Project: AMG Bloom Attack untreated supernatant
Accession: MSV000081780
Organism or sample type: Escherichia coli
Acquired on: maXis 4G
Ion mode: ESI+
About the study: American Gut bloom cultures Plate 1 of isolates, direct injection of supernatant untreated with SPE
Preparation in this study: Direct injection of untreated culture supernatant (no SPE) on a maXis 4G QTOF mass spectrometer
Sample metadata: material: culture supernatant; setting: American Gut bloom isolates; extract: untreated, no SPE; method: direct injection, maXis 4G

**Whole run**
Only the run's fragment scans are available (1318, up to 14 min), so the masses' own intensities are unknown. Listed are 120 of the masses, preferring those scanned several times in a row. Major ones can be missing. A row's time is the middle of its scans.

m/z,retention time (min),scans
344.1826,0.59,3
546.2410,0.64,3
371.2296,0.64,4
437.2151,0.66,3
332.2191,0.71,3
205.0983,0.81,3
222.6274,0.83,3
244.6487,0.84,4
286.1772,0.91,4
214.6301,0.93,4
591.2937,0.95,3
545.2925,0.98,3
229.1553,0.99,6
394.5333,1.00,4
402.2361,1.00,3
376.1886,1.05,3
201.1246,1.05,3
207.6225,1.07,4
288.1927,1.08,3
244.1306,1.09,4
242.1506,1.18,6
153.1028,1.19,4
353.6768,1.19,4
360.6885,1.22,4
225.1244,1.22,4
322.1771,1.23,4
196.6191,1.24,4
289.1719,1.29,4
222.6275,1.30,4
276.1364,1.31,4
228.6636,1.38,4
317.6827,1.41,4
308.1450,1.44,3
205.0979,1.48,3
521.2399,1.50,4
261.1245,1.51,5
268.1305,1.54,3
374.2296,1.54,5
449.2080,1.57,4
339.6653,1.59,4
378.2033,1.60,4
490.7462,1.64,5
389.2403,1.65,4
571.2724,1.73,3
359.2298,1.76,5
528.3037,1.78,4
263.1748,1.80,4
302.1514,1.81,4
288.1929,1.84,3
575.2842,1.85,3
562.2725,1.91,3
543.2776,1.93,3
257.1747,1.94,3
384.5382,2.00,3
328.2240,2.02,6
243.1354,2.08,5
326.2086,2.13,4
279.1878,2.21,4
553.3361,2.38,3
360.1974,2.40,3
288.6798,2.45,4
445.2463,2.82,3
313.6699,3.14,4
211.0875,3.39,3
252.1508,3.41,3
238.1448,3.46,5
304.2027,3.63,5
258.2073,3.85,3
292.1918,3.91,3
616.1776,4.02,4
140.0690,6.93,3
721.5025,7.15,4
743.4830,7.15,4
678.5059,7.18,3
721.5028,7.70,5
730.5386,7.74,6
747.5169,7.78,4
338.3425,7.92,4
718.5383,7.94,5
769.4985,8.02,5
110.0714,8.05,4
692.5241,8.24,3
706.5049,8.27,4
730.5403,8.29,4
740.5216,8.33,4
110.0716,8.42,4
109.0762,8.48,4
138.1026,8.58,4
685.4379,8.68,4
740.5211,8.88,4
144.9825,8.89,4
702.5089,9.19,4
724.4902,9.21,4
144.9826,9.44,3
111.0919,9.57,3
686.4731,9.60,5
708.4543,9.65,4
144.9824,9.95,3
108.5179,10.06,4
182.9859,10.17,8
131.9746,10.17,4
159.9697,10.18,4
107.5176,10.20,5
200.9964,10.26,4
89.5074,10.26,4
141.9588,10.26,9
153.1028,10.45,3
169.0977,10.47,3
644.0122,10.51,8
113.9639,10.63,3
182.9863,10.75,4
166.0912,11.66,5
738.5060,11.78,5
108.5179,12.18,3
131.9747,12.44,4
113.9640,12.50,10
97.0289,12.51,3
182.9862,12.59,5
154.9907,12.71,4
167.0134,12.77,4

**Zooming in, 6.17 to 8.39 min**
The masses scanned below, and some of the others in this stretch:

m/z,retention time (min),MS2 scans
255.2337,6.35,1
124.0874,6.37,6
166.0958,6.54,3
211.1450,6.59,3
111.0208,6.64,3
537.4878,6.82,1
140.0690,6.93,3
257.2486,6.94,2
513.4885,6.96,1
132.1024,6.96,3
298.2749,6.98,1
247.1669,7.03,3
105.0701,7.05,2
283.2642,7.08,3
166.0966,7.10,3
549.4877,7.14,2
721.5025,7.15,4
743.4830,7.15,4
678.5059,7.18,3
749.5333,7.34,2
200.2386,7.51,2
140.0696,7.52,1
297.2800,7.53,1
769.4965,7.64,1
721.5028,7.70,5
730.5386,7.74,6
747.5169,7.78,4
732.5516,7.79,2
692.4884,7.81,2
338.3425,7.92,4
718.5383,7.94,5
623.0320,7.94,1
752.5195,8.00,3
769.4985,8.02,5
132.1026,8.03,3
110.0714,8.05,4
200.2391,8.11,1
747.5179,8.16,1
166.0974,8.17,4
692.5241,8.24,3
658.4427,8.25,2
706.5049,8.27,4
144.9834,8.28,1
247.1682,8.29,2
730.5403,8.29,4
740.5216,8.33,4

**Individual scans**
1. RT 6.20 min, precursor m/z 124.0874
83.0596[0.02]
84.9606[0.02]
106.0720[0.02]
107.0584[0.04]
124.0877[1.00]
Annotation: Ion formula C6H10N3+; adduct and structure open.

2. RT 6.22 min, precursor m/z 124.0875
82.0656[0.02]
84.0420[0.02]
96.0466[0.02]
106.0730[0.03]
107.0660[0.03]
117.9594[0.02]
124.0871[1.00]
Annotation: Best ion formula, uncertain: C6H10N3+.

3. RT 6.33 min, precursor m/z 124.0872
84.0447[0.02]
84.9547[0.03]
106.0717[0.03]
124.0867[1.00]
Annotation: Ion C6H10N3+, likely [M+H]+ of C6H9N3; structure open.

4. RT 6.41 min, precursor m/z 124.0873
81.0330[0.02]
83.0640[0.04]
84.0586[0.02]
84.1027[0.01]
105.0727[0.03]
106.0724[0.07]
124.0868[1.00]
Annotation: Best ion formula, uncertain: C6H10N3+. A better scan would help confirm this.

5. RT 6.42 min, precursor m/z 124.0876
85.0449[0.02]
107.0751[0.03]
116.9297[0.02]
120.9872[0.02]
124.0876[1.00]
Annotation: Best ion formula, uncertain: C6H10N3+.

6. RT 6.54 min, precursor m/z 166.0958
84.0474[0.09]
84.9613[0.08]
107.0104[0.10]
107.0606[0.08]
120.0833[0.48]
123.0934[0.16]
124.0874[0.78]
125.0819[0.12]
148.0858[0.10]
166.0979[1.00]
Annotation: Precursor loses H2O to 148.0858. By mass alone: 125.0819 C5H9N4+, 107.0606 C6H7N2+. No formula scored well. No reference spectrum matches.

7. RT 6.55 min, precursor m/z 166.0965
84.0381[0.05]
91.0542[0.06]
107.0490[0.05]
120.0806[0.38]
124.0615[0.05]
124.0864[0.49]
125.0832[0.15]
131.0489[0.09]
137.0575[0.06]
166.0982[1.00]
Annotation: Ion C8H12N3O+, likely [M+H]+ of C8H11N3O; structure open. (p = 0.82).
Annotated peaks: 91.0542 C7H7+ loss of CH5N3O; 107.0490 C7H7O+ loss of CH5N3; 124.0864 C6H10N3+ loss of C2H2O; 137.0575 C6H7N3O+•; 166.0982 precursor

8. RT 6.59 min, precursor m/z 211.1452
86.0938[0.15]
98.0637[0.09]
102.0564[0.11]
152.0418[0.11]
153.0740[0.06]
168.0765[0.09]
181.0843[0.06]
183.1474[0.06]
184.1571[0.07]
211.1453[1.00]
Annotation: Best ion formula, uncertain: C11H19N2O2+.

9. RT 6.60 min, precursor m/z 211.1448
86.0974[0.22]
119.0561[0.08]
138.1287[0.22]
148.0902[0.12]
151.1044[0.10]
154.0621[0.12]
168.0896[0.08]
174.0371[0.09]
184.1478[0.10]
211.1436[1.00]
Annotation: Ion C11H19N2O2+, likely [M+H]+ of C11H18N2O2; structure open.

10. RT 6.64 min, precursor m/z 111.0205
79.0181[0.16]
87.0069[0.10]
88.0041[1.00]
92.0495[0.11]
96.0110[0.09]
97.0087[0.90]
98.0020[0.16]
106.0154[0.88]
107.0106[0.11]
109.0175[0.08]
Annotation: No formula scored well. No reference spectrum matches.

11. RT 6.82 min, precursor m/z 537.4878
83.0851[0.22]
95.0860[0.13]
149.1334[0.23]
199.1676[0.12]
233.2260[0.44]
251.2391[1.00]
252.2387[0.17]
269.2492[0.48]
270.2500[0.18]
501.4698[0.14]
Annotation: Ion formula C34H65O4+; adduct and structure open. (p = 1.00). Class: Fatty Acyls.
Annotated peaks: 83.0851 C6H11+; 95.0860 C7H11+; 149.1334 C11H17+; 233.2260 C17H29+; 269.2492 C17H33O2+; 501.4698 C34H61O2+ loss of 2 H2O

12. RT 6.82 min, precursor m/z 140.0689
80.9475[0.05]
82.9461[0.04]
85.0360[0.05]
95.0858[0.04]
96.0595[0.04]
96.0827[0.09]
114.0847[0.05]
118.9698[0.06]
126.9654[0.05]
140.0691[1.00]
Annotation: Best ion formula, uncertain: C5H11NNaO2+. Another ion of the same compound would help confirm this.

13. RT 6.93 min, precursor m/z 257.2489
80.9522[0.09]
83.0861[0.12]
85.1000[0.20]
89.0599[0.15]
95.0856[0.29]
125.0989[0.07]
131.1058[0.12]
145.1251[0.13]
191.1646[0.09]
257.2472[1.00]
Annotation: Ion formula C16H33O2+; adduct and structure open. Possibly formed in the source.

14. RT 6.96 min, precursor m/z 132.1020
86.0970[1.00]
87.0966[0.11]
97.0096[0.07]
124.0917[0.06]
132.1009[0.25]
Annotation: Ion C6H14NO2+, likely [M+H]+ of C6H13NO2; structure open. A better scan would help confirm this. (p = 0.93).
Annotated peaks: 86.0970 C5H12N+ loss of CH2O2; 132.1009 precursor
Ranked candidates for C6H13NO2 [M+H]+: Leucine, CC(C)CC(N)C(=O)O (0.47); Isoleucine, CCC(C)C(N)C(=O)O (0.06); not listed (0.47)

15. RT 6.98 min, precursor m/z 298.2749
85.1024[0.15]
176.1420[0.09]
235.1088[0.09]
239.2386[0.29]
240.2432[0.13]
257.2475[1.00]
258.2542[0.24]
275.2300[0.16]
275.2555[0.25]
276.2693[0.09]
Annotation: Ranked ion formulas (unconfirmed): C18H36NO2+ 0.39. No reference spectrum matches.

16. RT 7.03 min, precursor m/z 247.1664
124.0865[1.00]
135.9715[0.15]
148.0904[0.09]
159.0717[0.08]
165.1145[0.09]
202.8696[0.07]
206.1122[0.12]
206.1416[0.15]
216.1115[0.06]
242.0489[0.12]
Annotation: Ion formula C12H19N6+; adduct and structure open. A better scan would help confirm this. (p = 0.97).
Annotated peaks: 124.0865 C6H10N3+ loss of C6H9N3; 165.1145 C8H13N4+ loss of C4H6N2

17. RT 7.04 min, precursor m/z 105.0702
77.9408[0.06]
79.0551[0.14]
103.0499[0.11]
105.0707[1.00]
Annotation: Ion formula C8H9+; adduct and structure open.

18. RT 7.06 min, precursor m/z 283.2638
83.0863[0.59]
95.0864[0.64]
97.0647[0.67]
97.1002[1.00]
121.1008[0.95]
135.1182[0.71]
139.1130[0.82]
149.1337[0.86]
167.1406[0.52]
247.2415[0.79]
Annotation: Ion formula C18H35O2+; adduct and structure open. A better scan would help confirm this.

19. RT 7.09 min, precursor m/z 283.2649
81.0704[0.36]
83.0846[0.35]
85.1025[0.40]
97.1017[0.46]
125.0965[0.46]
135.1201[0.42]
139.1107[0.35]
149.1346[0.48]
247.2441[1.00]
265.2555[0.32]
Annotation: Ion formula C18H35O2+; adduct and structure open. A better scan would help confirm this.

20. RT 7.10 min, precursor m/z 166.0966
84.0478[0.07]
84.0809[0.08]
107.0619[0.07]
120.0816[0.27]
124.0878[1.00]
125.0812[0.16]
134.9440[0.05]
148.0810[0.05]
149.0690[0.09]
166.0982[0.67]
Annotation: By mass alone: 120.0816 C8H10N+, 84.0809 C5H10N+. Commonly read as 120.0816 (phenylalanine immonium), though other structures fit. No formula scored well. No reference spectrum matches.

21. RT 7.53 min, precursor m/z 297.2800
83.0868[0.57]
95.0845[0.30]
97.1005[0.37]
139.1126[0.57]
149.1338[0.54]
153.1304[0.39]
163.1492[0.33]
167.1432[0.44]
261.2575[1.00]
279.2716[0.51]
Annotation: Ion formula C19H37O2+; adduct and structure open.

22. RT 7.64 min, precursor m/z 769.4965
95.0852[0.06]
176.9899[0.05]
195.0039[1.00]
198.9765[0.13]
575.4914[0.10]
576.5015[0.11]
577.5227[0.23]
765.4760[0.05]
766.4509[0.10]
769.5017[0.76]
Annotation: Best ion formula, uncertain: C40H75NaO10P+.
Annotated peaks: 95.0852 C7H11+; 195.0039 C3H9NaO6P+; 198.9765 C5H5NaO5P+; 577.5227 C37H69O4+ loss of C3H6NaO6P; 769.5017 precursor

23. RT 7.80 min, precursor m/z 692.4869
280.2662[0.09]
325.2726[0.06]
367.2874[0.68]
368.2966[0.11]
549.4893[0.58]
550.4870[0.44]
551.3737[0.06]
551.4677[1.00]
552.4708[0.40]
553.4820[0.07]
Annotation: A weak lead: PE 31:1;O, C36H70NO9P, [M+H]+. (p = 0.82).
Annotated peaks: 325.2726 C20H37O3+; 367.2874 C25H37NO+•; 368.2966 C25H38NO+; 549.4893 C35H65O4+ loss of CH6NO5P; 551.3737 C28H56O8P+ loss of C8H15NO; 551.4677 C34H63O5+ loss of C2H8NO4P; 553.4820 C34H65O5+ loss of C2H6NO4P

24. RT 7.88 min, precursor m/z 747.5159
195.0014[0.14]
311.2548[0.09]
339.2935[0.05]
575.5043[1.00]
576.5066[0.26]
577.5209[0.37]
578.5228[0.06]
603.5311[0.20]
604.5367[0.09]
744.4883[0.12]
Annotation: Best ion formula, uncertain: C40H76O10P+. (p = 0.61).
Annotated peaks: 575.5043 C37H67O4+ loss of C3H9O6P; 577.5209 C37H69O4+ loss of C3H7O6P; 603.5311 C39H71O4+ loss of CH5O6P

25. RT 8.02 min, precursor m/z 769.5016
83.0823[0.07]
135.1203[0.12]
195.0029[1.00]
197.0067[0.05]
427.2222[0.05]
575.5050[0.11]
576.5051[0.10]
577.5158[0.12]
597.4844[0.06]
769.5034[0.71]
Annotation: Best ion formula, uncertain: C40H75NaO10P+.
Annotated peaks: 195.0029 C3H9NaO6P+; 769.5034 precursor

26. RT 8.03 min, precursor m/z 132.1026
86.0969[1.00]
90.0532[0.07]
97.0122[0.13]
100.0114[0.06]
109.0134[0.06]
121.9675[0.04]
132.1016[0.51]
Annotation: Ion C6H14NO2+, likely [M+H]+ of C6H13NO2; structure open. (p = 0.93). Class: Carboxylic acids and derivatives. A better scan would help confirm this.
Annotated peaks: 86.0969 C5H12N+ loss of CH2O2; 132.1016 precursor
Ranked candidates for C6H13NO2 [M+H]+: Leucine, CC(C)CC(N)C(=O)O (0.47); Isoleucine, CCC(C)C(N)C(=O)O (0.06); not listed (0.47)

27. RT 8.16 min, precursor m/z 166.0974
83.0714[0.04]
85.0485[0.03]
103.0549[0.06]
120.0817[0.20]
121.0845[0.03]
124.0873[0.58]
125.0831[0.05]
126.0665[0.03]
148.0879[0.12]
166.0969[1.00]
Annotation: Ion C8H12N3O+, likely [M+H]+ of C8H11N3O; structure open. (p = 0.84).
Annotated peaks: 124.0873 C6H10N3+ loss of C2H2O; 126.0665 C5H8N3O+ loss of C3H4; 148.0879 C8H10N3+ loss of H2O; 166.0969 precursor

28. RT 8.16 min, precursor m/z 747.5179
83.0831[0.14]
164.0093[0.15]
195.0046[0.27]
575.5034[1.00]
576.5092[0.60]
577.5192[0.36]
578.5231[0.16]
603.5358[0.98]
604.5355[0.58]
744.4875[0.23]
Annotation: Ion C40H76O10P+, likely [M+H]+ of C40H75O10P; structure open. (p = 0.90).
Annotated peaks: 195.0046 C5H8O6P+; 575.5034 C37H67O4+ loss of C3H9O6P; 576.5092 C37H68O4+•; 577.5192 C37H69O4+ loss of C3H7O6P; 603.5358 C39H71O4+ loss of CH5O6P

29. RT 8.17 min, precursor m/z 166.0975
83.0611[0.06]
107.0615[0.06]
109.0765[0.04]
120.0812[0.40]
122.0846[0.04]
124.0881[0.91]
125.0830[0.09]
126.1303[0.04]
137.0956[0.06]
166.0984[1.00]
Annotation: Ion C8H12N3O+, likely [M+H]+ of C8H11N3O; structure open.

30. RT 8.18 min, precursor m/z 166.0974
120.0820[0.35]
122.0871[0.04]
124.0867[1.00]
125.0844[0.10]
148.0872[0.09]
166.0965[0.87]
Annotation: Ion C8H12N3O+, likely [M+H]+ of C8H11N3O; structure open. (p = 0.87).
Annotated peaks: 124.0867 C6H10N3+ loss of C2H2O; 148.0872 C8H10N3+ loss of H2O; 166.0965 precursor

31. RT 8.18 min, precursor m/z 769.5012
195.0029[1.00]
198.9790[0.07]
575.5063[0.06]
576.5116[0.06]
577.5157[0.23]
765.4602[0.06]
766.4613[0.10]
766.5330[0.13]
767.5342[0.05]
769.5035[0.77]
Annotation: Best ion formula, uncertain: C40H75NaO10P+.
Annotated peaks: 195.0029 C3H9NaO6P+; 198.9790 C7H4O5P+; 575.5063 C37H67O4+ loss of C3H8NaO6P; 769.5035 precursor

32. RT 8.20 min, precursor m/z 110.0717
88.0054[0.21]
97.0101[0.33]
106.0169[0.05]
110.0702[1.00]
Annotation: Ion C5H8N3+, likely [M+H]+ of C5H7N3; structure open.

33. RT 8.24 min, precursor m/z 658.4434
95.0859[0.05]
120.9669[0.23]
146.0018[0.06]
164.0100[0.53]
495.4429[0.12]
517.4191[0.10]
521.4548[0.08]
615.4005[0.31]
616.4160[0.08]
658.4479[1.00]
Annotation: By mass alone: 95.0859 C7H11+. No formula scored well. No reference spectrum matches.

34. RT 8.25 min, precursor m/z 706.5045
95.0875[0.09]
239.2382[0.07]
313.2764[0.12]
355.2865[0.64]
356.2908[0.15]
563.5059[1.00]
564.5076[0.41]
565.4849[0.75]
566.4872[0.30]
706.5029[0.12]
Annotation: [M+H]+ of C37H72NO9P; a weak lead is CCCCCCCCCCCCCC(=O)NCCOP(=O)(O)OCC(COC(=O)CCCCCCCCC)OC(=O)CCCCCCC or something close to it. (p = 0.50).
Annotated peaks: 239.2382 C16H31O+; 313.2764 C22H35N+•; 563.5059 C36H67O4+ loss of CH6NO5P; 565.4849 C35H65O5+ loss of C2H8NO4P; 706.5029 precursor

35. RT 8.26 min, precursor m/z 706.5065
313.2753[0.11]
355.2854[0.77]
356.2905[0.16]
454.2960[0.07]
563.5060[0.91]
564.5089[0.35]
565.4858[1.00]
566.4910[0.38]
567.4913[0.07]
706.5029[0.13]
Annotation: Ion C37H73NO9P+, likely [M+H]+ of C37H72NO9P; structure open. (p = 0.74). Class: Glycerophospholipids.
Annotated peaks: 313.2753 C19H37O3+; 355.2854 C21H39O4+; 454.2960 C21H45NO7P+; 563.5060 C36H67O4+ loss of CH6NO5P; 565.4858 C35H65O5+ loss of C2H8NO4P; 706.5029 precursor
Ranked candidates for C37H72NO9P [M+H]+: CCCCCCCCCCCCCCCC(=O)OC(COC(C)=O)COP(=O)(O)OCCNC(=O)CCCCCCCCCCCCC (0.10); CCCCCCCCCCCCCCCC(=O)OCC(COP(=O)(O)OCCNC(=O)CCCCCCCCCCCCC)OC(C)=O (0.10); not listed (0.80)

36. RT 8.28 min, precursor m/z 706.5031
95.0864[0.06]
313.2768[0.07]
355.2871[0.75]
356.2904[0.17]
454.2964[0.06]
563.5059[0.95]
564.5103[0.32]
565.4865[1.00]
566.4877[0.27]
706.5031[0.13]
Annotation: Ion C37H73NO9P+, likely [M+H]+ of C37H72NO9P; structure open. (p = 0.74).
Annotated peaks: 95.0864 C7H11+; 355.2871 C24H37NO+•; 563.5059 C36H67O4+ loss of CH6NO5P; 565.4865 C35H65O5+ loss of C2H8NO4P; 706.5031 precursor
Ranked candidates for C37H72NO9P [M+H]+: CCCCCCCCCCCCCCCC(=O)OC(COC(C)=O)COP(=O)(O)OCCNC(=O)CCCCCCCCCCCCC (0.10); CCCCCCCCCCCCCCCC(=O)OCC(COP(=O)(O)OCCNC(=O)CCCCCCCCCCCCC)OC(C)=O (0.10); not listed (0.80)

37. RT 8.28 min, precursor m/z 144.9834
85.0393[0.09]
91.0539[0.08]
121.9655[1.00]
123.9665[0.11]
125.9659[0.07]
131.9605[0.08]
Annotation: Best ion formula, uncertain: C5H2N2NaS+. A better scan would help confirm this. Much of the strong signal is not assigned to this ion.

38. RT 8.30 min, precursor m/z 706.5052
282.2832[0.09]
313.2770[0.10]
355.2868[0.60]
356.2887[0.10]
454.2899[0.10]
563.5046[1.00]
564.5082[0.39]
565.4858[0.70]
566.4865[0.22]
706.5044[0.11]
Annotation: Ion C37H73NO9P+, likely [M+H]+ of C37H72NO9P; structure open. (p = 0.76).
Annotated peaks: 313.2770 C22H35N+•; 563.5046 C36H67O4+ loss of CH6NO5P; 565.4858 C35H65O5+ loss of C2H8NO4P; 706.5044 precursor

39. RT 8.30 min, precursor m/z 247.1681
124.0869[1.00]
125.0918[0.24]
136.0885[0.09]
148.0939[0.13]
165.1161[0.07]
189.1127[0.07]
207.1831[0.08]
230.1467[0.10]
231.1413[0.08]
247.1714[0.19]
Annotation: Ion formula C12H19N6+; adduct and structure open. A better scan would help confirm this. (p = 0.96).
Annotated peaks: 124.0869 C6H10N3+ loss of C6H9N3; 189.1127 C10H13N4+ loss of C2H6N2

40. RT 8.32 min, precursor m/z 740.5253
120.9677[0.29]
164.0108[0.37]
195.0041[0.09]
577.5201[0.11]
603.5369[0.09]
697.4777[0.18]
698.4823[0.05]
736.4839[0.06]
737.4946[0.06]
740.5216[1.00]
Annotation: Ion C39H76NNaO8P+, likely [M+Na]+ of C39H76NO8P; structure open. A better scan would help confirm this. (p = 0.76).
Annotated peaks: 120.9677 C2H2O4P+; 697.4777 C37H71NaO8P+ loss of C2H5N; 740.5216 precursor

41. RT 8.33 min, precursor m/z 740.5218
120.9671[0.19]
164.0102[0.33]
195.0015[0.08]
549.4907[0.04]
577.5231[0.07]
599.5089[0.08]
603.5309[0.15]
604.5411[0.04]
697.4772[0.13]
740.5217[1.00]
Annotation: Ion C39H76NNaO8P+, likely [M+Na]+ of C39H76NO8P; structure open. A better scan would help confirm this. (p = 0.76).
Annotated peaks: 577.5231 C37H69O4+ loss of C2H7NNaO4P; 603.5309 C37H72NaO4+ loss of C2H4NO4P; 604.5411 C35H75NO4P+ loss of C4HNaO4; 697.4772 C37H71NaO8P+ loss of C2H5N; 740.5217 precursor

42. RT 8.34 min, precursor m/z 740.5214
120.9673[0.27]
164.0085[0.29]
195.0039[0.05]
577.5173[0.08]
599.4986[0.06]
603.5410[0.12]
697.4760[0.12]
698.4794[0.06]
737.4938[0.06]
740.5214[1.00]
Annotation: Best ion formula, uncertain: C39H76NNaO8P+. A better scan would help confirm this. (p = 0.73).
Annotated peaks: 164.0085 C2H8NNaO4P+; 195.0039 C3H9NaO6P+; 599.4986 C37H68NaO4+ loss of C2H8NO4P; 697.4760 C37H71NaO8P+ loss of C2H5N; 740.5214 precursor

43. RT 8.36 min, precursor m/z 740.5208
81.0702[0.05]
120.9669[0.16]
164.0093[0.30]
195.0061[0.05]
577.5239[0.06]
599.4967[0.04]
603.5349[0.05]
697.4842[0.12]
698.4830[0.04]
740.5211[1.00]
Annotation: Ion C39H76NNaO8P+, likely [M+Na]+ of C39H76NO8P; structure open. (p = 0.72).
Annotated peaks: 81.0702 C6H9+; 164.0093 C2H8NNaO4P+; 603.5349 C37H72NaO4+ loss of C2H4NO4P; 740.5211 precursor

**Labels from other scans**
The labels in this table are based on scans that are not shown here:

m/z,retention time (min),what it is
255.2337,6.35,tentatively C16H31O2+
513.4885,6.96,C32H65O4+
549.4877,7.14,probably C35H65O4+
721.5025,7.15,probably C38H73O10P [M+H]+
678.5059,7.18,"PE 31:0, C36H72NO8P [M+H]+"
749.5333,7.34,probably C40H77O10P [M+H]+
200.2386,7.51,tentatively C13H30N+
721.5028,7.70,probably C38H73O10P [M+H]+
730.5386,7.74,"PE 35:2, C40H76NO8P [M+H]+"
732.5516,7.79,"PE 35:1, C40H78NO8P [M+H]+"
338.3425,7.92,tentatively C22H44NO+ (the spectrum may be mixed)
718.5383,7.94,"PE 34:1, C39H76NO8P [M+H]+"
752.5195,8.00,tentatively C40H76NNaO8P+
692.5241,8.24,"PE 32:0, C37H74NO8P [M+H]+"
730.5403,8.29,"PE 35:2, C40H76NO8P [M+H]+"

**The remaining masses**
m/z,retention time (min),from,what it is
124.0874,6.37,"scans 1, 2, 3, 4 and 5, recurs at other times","probably C6H9N3 [M+H]+ (perhaps background, or a peak's tail)"
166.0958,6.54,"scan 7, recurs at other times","probably C8H11N3O [M+H]+ (perhaps background, or a peak's tail)"
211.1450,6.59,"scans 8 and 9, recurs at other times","probably C11H18N2O2 [M+H]+ (perhaps background, or a peak's tail)"
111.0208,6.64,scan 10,no label
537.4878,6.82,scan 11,C34H65O4+
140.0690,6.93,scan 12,tentatively C5H11NNaO2+
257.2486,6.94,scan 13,probably C16H33O2+
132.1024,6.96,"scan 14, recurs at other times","probably C6H13NO2 [M+H]+ (perhaps background, or a peak's tail)"
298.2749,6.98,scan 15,no label
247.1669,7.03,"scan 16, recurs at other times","probably C12H19N6+ (perhaps background, or a peak's tail)"
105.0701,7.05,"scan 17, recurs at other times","probably C8H9+ (perhaps background, or a peak's tail)"
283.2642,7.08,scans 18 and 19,probably C18H35O2+
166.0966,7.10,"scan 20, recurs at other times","no label (perhaps background, or a peak's tail)"
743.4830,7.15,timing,probably [M+Na]+ of the molecule that gives 721.5025 (C38H73O10P)
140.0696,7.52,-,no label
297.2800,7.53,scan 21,probably C19H37O2+
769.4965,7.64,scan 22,tentatively C40H75NaO10P+
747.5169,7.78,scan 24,tentatively C40H76O10P+
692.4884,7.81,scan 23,"tentatively PE 31:1;O, C36H70NO9P [M+H]+"
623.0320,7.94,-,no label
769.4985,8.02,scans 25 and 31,tentatively C40H75NaO10P+
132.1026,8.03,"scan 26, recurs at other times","probably C6H13NO2 [M+H]+ (perhaps background, or a peak's tail)"
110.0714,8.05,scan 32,probably C5H7N3 [M+H]+
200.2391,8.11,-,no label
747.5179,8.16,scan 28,probably C40H75O10P [M+H]+
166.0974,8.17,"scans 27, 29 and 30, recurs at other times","probably C8H11N3O [M+H]+ (perhaps background, or a peak's tail)"
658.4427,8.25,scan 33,no label
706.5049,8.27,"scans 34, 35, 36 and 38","tentatively CCCCCCCCCCCCCC(=O)NCCOP(=O)(O)OCC(COC(=O)CCCCCCCCC)OC(=O)CCCCCCC or an isomer, C37H72NO9P [M+H]+"
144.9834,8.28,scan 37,tentatively C5H2N2NaS+ (the spectrum may be mixed)
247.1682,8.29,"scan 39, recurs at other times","probably C12H19N6+ (perhaps background, or a peak's tail)"
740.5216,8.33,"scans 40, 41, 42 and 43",probably C39H76NO8P [M+Na]+

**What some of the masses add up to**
- At 7.15 min, 2 masses probably come from one molecule, C38H73O10P: 721.5025 [M+H]+ and 743.4830 [M+Na]+.